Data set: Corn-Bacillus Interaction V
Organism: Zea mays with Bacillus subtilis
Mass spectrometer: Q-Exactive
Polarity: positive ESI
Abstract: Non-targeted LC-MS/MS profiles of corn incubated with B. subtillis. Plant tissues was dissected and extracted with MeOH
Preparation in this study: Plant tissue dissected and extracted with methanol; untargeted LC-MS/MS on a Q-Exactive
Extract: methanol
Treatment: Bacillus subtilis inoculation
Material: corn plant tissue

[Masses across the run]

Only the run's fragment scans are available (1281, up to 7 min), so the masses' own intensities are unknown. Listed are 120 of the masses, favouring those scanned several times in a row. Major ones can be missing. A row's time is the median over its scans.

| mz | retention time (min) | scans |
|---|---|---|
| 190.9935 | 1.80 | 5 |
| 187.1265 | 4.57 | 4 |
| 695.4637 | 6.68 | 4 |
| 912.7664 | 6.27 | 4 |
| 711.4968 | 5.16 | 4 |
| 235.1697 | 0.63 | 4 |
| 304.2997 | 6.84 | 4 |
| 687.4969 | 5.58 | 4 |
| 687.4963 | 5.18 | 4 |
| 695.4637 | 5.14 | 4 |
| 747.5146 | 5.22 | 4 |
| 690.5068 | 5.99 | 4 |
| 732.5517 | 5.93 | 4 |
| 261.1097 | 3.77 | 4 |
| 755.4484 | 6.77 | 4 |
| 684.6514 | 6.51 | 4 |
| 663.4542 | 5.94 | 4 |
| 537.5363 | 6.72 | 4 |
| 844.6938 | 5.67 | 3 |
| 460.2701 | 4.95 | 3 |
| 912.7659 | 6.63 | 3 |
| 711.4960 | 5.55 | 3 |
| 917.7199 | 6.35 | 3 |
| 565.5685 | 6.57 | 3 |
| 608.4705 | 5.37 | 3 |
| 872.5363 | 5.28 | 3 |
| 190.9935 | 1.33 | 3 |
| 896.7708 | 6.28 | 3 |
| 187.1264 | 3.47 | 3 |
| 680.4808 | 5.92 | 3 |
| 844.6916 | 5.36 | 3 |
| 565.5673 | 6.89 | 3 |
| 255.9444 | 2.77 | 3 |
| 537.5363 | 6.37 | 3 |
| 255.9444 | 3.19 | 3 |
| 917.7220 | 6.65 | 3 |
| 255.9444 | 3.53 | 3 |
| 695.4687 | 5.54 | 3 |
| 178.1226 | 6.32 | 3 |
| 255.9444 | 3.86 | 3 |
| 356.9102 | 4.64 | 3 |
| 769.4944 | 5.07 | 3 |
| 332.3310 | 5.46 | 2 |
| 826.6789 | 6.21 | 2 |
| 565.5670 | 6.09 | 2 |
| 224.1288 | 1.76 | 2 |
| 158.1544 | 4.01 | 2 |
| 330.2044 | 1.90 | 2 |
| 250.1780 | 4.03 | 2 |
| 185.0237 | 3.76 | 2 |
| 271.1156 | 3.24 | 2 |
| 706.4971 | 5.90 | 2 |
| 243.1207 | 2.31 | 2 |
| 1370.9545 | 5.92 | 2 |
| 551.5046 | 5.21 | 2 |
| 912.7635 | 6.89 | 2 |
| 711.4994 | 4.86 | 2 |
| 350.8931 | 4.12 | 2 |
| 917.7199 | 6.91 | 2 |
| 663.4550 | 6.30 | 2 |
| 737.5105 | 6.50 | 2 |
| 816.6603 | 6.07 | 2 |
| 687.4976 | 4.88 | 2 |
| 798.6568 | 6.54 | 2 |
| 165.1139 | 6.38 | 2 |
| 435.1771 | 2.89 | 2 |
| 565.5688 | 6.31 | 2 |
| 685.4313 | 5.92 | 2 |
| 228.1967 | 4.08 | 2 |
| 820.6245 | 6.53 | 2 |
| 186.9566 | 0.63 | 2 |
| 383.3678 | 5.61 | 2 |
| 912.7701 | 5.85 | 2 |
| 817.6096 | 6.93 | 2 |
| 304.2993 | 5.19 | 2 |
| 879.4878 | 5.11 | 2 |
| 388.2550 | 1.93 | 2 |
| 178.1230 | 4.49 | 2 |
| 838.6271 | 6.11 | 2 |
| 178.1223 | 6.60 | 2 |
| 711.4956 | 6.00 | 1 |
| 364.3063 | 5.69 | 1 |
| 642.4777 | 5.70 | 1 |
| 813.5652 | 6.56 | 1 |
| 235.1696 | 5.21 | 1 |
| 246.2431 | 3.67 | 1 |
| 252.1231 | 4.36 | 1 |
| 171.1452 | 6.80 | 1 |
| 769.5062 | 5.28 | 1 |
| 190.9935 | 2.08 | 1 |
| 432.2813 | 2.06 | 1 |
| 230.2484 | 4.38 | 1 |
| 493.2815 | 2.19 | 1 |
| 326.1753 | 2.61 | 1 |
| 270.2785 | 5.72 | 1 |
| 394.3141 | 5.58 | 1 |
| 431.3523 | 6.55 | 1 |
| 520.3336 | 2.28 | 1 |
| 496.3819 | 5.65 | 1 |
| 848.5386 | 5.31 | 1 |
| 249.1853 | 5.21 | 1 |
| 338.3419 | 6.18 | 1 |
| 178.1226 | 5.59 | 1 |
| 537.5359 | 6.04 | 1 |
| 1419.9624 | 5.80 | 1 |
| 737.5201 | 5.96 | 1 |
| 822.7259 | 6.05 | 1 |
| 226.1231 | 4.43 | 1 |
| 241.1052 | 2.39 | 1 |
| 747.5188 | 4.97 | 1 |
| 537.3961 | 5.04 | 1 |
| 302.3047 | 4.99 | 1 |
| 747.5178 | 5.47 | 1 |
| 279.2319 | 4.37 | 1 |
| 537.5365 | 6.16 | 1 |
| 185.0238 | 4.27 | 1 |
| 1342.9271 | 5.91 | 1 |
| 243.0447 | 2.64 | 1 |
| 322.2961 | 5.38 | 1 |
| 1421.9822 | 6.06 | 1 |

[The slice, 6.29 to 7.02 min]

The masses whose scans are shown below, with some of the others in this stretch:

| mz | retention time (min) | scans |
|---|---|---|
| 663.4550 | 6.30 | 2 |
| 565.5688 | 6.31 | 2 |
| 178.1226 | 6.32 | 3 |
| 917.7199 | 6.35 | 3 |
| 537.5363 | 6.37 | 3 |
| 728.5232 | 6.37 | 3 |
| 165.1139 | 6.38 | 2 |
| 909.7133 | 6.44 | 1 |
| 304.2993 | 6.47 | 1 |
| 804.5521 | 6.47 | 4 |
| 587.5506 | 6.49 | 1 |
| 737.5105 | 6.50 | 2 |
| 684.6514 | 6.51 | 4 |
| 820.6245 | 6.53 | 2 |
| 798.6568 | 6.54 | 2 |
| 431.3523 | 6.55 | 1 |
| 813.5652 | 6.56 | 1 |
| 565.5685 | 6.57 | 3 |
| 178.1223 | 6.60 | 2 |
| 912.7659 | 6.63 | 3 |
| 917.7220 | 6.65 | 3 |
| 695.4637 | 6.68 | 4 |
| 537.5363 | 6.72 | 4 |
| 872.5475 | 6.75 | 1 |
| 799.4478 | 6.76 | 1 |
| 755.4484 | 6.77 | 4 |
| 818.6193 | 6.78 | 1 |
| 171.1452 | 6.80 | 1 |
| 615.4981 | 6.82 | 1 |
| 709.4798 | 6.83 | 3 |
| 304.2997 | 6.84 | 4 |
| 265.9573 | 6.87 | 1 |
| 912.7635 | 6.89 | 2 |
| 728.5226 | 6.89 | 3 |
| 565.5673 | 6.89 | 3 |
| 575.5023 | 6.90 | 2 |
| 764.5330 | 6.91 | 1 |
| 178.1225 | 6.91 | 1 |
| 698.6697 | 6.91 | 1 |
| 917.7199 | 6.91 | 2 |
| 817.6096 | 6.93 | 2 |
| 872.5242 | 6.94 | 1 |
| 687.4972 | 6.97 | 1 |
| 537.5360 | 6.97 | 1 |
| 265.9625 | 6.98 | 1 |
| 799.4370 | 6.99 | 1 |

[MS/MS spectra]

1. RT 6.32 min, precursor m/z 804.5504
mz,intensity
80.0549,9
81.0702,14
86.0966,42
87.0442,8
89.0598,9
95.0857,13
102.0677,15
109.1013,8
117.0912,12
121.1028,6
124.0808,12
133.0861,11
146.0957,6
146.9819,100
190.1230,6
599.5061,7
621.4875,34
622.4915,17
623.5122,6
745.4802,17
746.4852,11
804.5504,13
Tentatively the lipid PC 36:4 (C44H80NO8P, [M+Na]+). Estimated probability 0.57.
Fragment ions: 81.0702 C6H9+ | 86.0966 C5H12N+ | 87.0442 C4H7O2+ | 95.0857 C7H11+ | 109.1013 C8H13+ | 117.0912 C6H13O2+ | 146.0957 C10H12N+ | 146.9819 C2H5NaO4P+ | 190.1230 C12H16NO+ | 622.4915 C35H70NNaO4P+ | 745.4802 C41H71NaO8P+ loss of C3H9N | 746.4852 C41H72NaO8P+• | 804.5504 precursor

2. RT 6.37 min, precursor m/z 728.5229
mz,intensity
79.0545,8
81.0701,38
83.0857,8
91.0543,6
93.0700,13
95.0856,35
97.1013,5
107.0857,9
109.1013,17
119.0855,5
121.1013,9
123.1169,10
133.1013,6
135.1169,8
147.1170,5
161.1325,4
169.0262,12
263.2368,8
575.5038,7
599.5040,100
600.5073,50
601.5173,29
Best ion formula, uncertain: C40H75NO8P+. Estimated probability 0.79.
Fragment ions: 79.0545 C6H7+ | 81.0701 C6H9+ | 83.0857 C6H11+ | 91.0543 C7H7+ | 93.0700 C7H9+ | 95.0856 C7H11+ | 97.1013 C7H13+ | 107.0857 C8H11+ | 109.1013 C8H13+ | 119.0855 C9H11+ | 121.1013 C9H13+ | 123.1169 C9H15+ | 133.1013 C10H13+ | 135.1169 C10H15+ | 147.1170 C11H15+ | 161.1325 C12H17+ | 169.0262 C4H10O5P+ | 263.2368 C18H31O+ | 575.5038 C37H67O4+ | 599.5040 C39H67O4+ | 601.5173 C39H69O4+

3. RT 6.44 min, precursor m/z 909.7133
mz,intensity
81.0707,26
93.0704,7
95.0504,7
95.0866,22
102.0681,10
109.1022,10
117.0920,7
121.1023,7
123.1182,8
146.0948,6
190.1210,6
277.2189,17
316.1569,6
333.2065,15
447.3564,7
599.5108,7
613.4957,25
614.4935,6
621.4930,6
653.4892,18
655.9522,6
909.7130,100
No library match. Formula: undetermined. Low-mass fragments fit 117.0920 C6H13O2+, 109.1022 C8H13+, 93.0704 C7H9+, 81.0707 C6H9+.

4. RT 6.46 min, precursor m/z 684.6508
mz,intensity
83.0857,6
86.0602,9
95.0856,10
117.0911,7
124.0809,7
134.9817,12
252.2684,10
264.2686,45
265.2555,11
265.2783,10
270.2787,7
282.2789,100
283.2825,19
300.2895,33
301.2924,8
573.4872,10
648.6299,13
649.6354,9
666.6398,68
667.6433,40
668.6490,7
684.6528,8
Ion C42H86NO5+, likely [M+H]+ of C42H85NO5; structure open. Estimated probability 0.99.
Fragment ions: 83.0857 C6H11+ | 86.0602 C4H8NO+ | 95.0856 C7H11+ | 117.0911 C6H13O2+ | 252.2684 C17H34N+ | 264.2686 C18H34N+ | 270.2787 C17H36NO+ | 282.2789 C18H36NO+ | 300.2895 C18H38NO2+ | 648.6299 C42H82NO3+ loss of 2 H2O | 666.6398 C42H84NO4+ loss of H2O | 684.6528 precursor

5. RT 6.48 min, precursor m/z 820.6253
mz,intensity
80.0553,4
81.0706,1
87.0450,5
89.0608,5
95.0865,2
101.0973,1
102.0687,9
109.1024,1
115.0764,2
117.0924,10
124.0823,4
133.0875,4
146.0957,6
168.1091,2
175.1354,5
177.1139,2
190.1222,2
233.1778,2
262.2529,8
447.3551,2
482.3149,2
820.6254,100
Best ion formula, uncertain: C48H87NO7P+. A better scan would help confirm this.

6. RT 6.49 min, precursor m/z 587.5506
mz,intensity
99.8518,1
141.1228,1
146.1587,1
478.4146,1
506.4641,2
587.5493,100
Composition C36H72N2NaO2+; not identified further. This ion alone may not settle the call.

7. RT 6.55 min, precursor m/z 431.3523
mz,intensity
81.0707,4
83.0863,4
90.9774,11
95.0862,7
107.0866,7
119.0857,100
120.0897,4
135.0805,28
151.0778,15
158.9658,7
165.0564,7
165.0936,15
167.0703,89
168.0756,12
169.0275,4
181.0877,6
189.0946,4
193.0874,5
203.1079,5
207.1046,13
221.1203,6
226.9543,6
Best ion formula, uncertain: C28H47O3+. A better scan would help confirm this. Estimated probability 0.76.
Possible structures for C28H46O3 [M+H]+ (probability): CC(=CCC1=C(O)C(C)=C(C)C(=O)C1=O)CCCC(C)CCCC(C)CCCC(C)C, p=0.10 | CC1=C(C)C2=C(CCC(C)(CCCC(C)CCCC(C)CCCC(C)C)O2)C(=O)C1=O, p=0.09 | other, p=0.81
Fragment ions: 83.0863 C6H11+ | 95.0862 C7H11+ | 119.0857 C9H11+ | 135.0805 C9H11O+ | 167.0703 C9H11O3+ | 203.1079 C13H15O2+

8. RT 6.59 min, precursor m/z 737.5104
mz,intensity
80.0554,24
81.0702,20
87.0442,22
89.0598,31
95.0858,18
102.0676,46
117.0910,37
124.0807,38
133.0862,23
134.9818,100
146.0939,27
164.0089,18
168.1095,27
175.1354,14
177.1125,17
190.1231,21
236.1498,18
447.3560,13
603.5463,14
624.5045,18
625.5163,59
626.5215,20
Best ion formula, uncertain: C40H75NaO8P+. This ion alone may not settle the call. Estimated probability 0.73.
Fragment ions: 81.0702 C6H9+ | 87.0442 C4H7O2+ | 95.0858 C7H11+ | 117.0910 C6H13O2+ | 134.9818 CH5NaO4P+ | 164.0089 C6H5NaO4+•

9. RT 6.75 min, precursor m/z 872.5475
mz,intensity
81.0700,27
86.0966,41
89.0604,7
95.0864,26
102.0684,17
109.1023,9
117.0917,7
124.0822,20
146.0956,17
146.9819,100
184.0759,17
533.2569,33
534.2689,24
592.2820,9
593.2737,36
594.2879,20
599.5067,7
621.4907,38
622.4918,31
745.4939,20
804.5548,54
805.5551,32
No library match. Formula: undetermined. Low-mass fragments fit 146.0956 C10H12N+, 117.0917 C6H13O2+, 95.0864 C7H11+, 89.0604 C4H9O2+, 86.0966 C5H12N+, 81.0700 C6H9+.

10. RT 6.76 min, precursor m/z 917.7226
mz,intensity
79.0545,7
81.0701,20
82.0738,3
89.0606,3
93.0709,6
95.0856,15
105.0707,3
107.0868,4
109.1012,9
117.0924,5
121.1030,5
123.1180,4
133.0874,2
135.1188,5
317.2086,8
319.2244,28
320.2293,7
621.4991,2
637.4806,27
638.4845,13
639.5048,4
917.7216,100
Best ion formula, uncertain: C57H98NaO7+.
Fragment ions: 79.0545 C6H7+ | 81.0701 C6H9+ | 93.0709 C7H9+ | 95.0856 C7H11+ | 105.0707 C8H9+ | 109.1012 C8H13+ | 317.2086 C18H30NaO3+ | 319.2244 C18H32NaO3+ | 917.7216 precursor

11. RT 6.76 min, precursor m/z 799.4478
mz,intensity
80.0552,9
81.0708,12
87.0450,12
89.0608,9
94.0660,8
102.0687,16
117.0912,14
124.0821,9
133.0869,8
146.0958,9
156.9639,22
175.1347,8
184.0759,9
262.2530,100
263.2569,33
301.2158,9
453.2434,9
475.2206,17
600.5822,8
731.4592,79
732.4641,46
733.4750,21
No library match. Formula: undetermined. Low-mass fragments fit 146.0958 C10H12N+, 133.0869 C6H13O3+, 94.0660 C6H8N+, 87.0450 C4H7O2+, 81.0708 C6H9+.

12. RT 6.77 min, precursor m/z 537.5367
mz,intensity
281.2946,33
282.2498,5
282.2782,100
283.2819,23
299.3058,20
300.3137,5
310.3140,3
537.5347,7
Tentatively N-[2-(hexadecanoylamino)ethyl]hexadecanamide, CCCCCCCCCCCCCCCC(=O)NCCNC(=O)CCCCCCCCCCCCCCC or a related isomer (C34H68N2O2, [M+H]+). Estimated probability 0.68. Class: Fatty Acyls.
Fragment ions: 281.2946 C18H37N2+ | 282.2782 C18H36NO+ | 299.3058 C18H39N2O+ | 537.5347 precursor

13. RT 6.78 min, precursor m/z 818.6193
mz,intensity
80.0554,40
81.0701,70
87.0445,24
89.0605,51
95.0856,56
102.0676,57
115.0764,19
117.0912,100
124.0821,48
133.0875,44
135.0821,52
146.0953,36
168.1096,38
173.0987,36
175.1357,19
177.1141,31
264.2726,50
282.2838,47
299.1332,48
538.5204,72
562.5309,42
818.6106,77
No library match. Formula: undetermined. Low-mass fragments fit 117.0912 C6H13O2+, 95.0856 C7H11+, 89.0605 C4H9O2+, 87.0445 C4H7O2+, 81.0701 C6H9+. Commonly read as 89.0605 (polyethylene glycol unit), though other structures fit.

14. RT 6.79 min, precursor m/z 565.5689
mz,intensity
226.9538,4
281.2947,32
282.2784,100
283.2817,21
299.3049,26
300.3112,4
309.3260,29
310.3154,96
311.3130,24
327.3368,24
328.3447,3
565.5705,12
[M+H]+ of C36H72N2O2; probably N-[2-(hexadecanoylamino)ethyl]octadecanamide, CCCCCCCCCCCCCCCCCC(=O)NCCNC(=O)CCCCCCCCCCCCCCC or a near isomer. Estimated probability 0.73. Class: Fatty Acyls.
Fragment ions: 281.2947 C18H37N2+ | 282.2784 C18H36NO+ | 299.3049 C18H39N2O+ | 309.3260 C20H41N2+ | 327.3368 C20H43N2O+ | 565.5705 precursor

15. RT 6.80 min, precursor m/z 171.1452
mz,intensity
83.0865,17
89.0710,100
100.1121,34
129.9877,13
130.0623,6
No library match. Formula: undetermined.

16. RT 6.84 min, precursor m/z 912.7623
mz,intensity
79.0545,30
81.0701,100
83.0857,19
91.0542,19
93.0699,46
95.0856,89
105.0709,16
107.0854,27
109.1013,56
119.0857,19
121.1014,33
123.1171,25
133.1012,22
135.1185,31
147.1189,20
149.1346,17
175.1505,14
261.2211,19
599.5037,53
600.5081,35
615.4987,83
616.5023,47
Best ion formula, uncertain: C57H102NO7+.
Fragment ions: 79.0545 C6H7+ | 81.0701 C6H9+ | 83.0857 C6H11+ | 91.0542 C7H7+ | 93.0699 C7H9+ | 95.0856 C7H11+ | 105.0709 C8H9+ | 107.0854 C8H11+ | 109.1013 C8H13+ | 119.0857 C9H11+ | 121.1014 C9H13+ | 123.1171 C9H15+ | 133.1012 C10H13+ | 261.2211 C18H29O+ | 599.5037 C39H67O4+ | 600.5081 C39H68O4+• | 615.4987 C39H67O5+

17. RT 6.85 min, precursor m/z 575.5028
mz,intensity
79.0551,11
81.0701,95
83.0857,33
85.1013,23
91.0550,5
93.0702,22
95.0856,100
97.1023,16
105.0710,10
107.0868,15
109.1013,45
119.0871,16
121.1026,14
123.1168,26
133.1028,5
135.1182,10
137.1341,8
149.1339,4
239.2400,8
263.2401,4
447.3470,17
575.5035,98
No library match. Formula: undetermined. Low-mass fragments fit 123.1168 C9H15+, 109.1013 C8H13+, 95.0856 C7H11+, 93.0702 C7H9+, 91.0550 C7H7+, 85.1013 C6H13+, 83.0857 C6H11+, 81.0701 C6H9+, 79.0551 C6H7+.

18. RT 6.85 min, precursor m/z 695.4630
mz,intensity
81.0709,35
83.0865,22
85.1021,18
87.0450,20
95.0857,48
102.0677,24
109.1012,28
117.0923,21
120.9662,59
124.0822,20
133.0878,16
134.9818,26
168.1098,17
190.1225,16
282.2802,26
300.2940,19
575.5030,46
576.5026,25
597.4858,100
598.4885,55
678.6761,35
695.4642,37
Ion C37H69NaO8P+, likely [M+Na]+ of C37H69O8P; structure open. Estimated probability 0.86. Class: Glycerophospholipids.
Fragment ions: 81.0709 C6H9+ | 83.0865 C6H11+ | 85.1021 C6H13+ | 87.0450 C4H7O2+ | 95.0857 C7H11+ | 109.1012 C8H13+ | 134.9818 CH5NaO4P+ | 575.5030 C35H68NaO4+ | 597.4858 C37H66NaO4+ loss of H3PO4 | 695.4642 precursor

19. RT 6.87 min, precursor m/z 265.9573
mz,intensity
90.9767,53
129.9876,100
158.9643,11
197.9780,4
Likely inorganic or metal-containing ion. Estimated probability 0.80.

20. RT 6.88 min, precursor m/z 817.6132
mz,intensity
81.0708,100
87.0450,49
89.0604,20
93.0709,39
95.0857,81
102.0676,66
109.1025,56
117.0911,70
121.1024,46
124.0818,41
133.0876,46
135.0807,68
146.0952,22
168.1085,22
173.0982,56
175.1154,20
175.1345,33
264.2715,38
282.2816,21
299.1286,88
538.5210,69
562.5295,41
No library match. Formula: undetermined. Low-mass fragments fit 135.0807 C9H11O+, 95.0857 C7H11+, 89.0604 C4H9O2+, 87.0450 C4H7O2+, 81.0708 C6H9+. Commonly read as 89.0604 (polyethylene glycol unit), though other structures fit.

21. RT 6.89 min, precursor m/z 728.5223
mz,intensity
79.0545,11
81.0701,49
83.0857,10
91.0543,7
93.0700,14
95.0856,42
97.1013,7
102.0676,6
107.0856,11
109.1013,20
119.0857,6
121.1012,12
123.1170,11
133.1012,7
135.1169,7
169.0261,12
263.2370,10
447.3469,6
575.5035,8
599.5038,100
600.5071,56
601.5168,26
[M+NH4]+ of C40H71O8P; probably CCCCCC=CCC=CCCCCCCCC(=O)OCC(COP(=O)(O)OC)OC(=O)CCCCCCCC=CCC=CCCCCC or a near isomer. Estimated probability 0.72.
Fragment ions: 79.0545 C6H7+ | 81.0701 C6H9+ | 83.0857 C6H11+ | 91.0543 C7H7+ | 93.0700 C7H9+ | 95.0856 C7H11+ | 97.1013 C7H13+ | 107.0856 C8H11+ | 109.1013 C8H13+ | 119.0857 C9H11+ | 121.1012 C9H13+ | 123.1170 C9H15+ | 133.1012 C10H13+ | 135.1169 C10H15+ | 169.0261 C4H10O5P+ | 263.2370 C18H31O+ | 447.3469 C28H47O4+ | 575.5035 C37H67O4+ | 599.5038 C39H67O4+ | 601.5168 C39H69O4+

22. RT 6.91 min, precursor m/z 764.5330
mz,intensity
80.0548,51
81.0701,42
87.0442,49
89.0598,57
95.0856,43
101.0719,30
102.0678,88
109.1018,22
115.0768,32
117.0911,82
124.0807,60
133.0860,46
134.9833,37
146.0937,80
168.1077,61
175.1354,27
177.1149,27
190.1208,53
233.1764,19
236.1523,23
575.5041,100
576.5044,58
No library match. Formula: undetermined. Low-mass fragments fit 109.1018 C8H13+, 101.0719 C4H9N2O+, 95.0856 C7H11+, 89.0598 C4H9O2+, 87.0442 C4H7O2+, 81.0701 C6H9+. Commonly read as 89.0598 (polyethylene glycol unit), though other structures fit.

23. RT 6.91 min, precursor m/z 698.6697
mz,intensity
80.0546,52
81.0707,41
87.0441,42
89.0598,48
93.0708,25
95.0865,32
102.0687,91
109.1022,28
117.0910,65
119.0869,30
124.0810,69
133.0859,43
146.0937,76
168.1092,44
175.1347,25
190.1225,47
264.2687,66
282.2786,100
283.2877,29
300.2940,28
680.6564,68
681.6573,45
Tentatively the lipid Cer 43:0;O4 (C43H87NO5, [M+H]+). A better scan would help confirm this. Estimated probability 0.65.
Fragment ions: 81.0707 C6H9+ | 87.0441 C4H7O2+ | 93.0708 C7H9+ | 95.0865 C7H11+ | 109.1022 C8H13+ | 117.0910 C6H13O2+ | 175.1347 C12H17N+• | 190.1225 C12H16NO+ | 264.2687 C18H34N+ | 282.2786 C18H36NO+ | 680.6564 C43H86NO4+ loss of H2O

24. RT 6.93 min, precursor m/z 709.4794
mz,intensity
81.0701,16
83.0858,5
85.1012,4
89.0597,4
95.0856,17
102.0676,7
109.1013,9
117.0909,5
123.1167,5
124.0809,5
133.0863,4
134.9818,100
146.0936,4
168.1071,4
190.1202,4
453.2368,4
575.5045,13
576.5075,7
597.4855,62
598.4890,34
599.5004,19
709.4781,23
Ion C38H71NaO8P+, likely [M+Na]+ of C38H71O8P; structure open. Estimated probability 0.99. Class: Glycerophospholipids.
Possible structures for C38H71O8P [M+Na]+ (probability): CCCCCC=CCC=CCCCCCCCC(=O)OC(COC(=O)CCCCCCCCCCCCCCC)COP(=O)(O)OC, p=0.21 | CCCC=CCC=CCCCCCCCC(=O)OC(COC(=O)CCCCCCCCCCCCCCCCC)COP(=O)(O)OC, p=0.04 | CCCCCC=CCC=CCCCCCCCCCC(=O)OC(COC(=O)CCCCCCCCCCCCC)COP(=O)(O)OC, p=0.03 | CCCCCCC=CCC=CCCCCCCCC(=O)OC(COC(=O)CCCCCCCCCCCCCC)COP(=O)(O)OC, p=0.03 | other, p=0.69
Fragment ions: 81.0701 C6H9+ | 83.0858 C6H11+ | 85.1012 C6H13+ | 95.0856 C7H11+ | 109.1013 C8H13+ | 117.0909 C6H13O2+ | 123.1167 C9H15+ | 134.9818 CH5NaO4P+ | 599.5004 C37H68NaO4+ | 709.4781 precursor

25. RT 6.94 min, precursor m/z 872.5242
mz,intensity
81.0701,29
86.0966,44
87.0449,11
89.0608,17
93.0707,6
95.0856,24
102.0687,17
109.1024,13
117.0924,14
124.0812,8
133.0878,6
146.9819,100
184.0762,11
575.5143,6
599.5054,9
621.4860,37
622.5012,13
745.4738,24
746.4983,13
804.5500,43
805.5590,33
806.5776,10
Best ion formula, uncertain: C54H70N3O7+. This ion alone may not settle the call.

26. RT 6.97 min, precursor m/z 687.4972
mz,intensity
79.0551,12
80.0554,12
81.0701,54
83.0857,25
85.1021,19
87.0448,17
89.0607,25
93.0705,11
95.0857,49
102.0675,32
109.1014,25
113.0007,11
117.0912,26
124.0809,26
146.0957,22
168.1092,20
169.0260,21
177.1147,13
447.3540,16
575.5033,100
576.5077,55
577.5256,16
Ion C38H72O8P+, likely [M+H]+ of C38H71O8P; structure open. Estimated probability 0.84. Class: Glycerophospholipids.
Possible structures for C38H71O8P [M+H]+ (probability): CCCCCC=CCC=CCCCCCCCC(=O)OC(COC(=O)CCCCCCCCCCCCCCC)COP(=O)(O)OC, p=0.21 | CCCCCCCC=CCCCCCCCC(=O)OCC(COP(=O)(O)OC)OC(=O)CCCCCCCC=CCCCCCCC, p=0.05 | other, p=0.74
Fragment ions: 79.0551 C6H7+ | 81.0701 C6H9+ | 83.0857 C6H11+ | 85.1021 C6H13+ | 87.0448 C4H7O2+ | 93.0705 C7H9+ | 95.0857 C7H11+ | 109.1014 C8H13+ | 113.0007 CH6O4P+ | 117.0912 C6H13O2+ | 169.0260 C4H10O5P+ | 575.5033 C37H67O4+

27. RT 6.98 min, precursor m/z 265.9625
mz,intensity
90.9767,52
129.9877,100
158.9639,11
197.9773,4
Likely inorganic or metal-containing ion. Estimated probability 0.80.

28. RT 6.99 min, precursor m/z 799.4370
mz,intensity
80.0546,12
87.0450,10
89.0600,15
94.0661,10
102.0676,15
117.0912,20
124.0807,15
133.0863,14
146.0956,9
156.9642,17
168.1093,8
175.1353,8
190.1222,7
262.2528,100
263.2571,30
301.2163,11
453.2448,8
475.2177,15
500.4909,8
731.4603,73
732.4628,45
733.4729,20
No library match. Formula: undetermined. Low-mass fragments fit 133.0863 C6H13O3+, 117.0912 C6H13O2+, 94.0661 C6H8N+, 89.0600 C4H9O2+, 87.0450 C4H7O2+. Commonly read as 89.0600 (polyethylene glycol unit), though other structures fit.

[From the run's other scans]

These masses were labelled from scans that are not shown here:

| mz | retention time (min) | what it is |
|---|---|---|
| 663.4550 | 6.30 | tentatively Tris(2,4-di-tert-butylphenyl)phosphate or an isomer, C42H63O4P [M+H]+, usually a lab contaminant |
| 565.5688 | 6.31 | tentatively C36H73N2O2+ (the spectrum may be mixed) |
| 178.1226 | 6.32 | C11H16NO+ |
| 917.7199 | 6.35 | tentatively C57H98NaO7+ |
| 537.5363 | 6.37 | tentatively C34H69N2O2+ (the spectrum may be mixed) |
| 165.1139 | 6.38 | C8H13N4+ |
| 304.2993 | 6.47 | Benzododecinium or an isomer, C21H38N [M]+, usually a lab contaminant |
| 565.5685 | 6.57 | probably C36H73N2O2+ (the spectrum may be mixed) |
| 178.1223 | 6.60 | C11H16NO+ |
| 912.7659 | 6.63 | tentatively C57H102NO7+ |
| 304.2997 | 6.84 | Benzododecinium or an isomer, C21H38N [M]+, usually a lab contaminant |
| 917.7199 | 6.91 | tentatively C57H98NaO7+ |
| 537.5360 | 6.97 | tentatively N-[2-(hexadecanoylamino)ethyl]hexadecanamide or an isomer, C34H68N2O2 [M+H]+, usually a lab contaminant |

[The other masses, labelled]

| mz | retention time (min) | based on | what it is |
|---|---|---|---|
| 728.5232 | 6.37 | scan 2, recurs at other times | tentatively C40H75NO8P+ (perhaps background, or a peak's tail) |
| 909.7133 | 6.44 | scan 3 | unassigned |
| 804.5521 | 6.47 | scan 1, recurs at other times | tentatively PC 36:4, C44H80NO8P [M+Na]+ (perhaps background, or a peak's tail) |
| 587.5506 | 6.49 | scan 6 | probably C36H72N2NaO2+ |
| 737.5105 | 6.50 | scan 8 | tentatively C40H75NaO8P+ |
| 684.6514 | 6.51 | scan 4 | probably C42H85NO5 [M+H]+ |
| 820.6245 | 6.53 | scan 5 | tentatively C48H87NO7P+ |
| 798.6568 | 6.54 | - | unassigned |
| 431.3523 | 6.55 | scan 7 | tentatively C28H47O3+ |
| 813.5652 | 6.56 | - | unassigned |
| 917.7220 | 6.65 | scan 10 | tentatively C57H98NaO7+ |
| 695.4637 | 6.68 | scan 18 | probably C37H69O8P [M+Na]+ |
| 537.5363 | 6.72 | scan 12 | tentatively N-[2-(hexadecanoylamino)ethyl]hexadecanamide or an isomer, C34H68N2O2 [M+H]+, usually a lab contaminant |
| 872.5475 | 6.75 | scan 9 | unassigned |
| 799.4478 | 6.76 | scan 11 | unassigned |
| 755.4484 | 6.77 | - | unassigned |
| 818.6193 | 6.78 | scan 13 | unassigned |
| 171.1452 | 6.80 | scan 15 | unassigned |
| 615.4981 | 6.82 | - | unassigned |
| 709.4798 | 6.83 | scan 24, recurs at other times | probably C38H71O8P [M+Na]+ (perhaps background, or a peak's tail) |
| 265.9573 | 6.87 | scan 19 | probably an inorganic or metal-containing ion |
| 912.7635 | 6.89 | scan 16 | tentatively C57H102NO7+ |
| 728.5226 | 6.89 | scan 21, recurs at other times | likely CCCCCC=CCC=CCCCCCCCC(=O)OCC(COP(=O)(O)OC)OC(=O)CCCCCCCC=CCC=CCCCCC or an isomer, C40H71O8P [M+NH4]+ (perhaps background, or a peak's tail) |
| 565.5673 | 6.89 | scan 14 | likely N-[2-(hexadecanoylamino)ethyl]octadecanamide or an isomer, C36H72N2O2 [M+H]+, usually a lab contaminant |
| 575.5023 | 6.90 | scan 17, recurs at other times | unassigned (perhaps background, or a peak's tail) |
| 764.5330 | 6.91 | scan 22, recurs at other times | unassigned (perhaps background, or a peak's tail) |
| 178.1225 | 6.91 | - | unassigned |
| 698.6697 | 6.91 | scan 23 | tentatively Cer 43:0;O4, C43H87NO5 [M+H]+ |
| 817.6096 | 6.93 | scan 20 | unassigned |
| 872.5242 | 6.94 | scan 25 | tentatively C54H70N3O7+ |
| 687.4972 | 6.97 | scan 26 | probably C38H71O8P [M+H]+ |
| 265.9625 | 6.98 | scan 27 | probably an inorganic or metal-containing ion |
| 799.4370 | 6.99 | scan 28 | unassigned |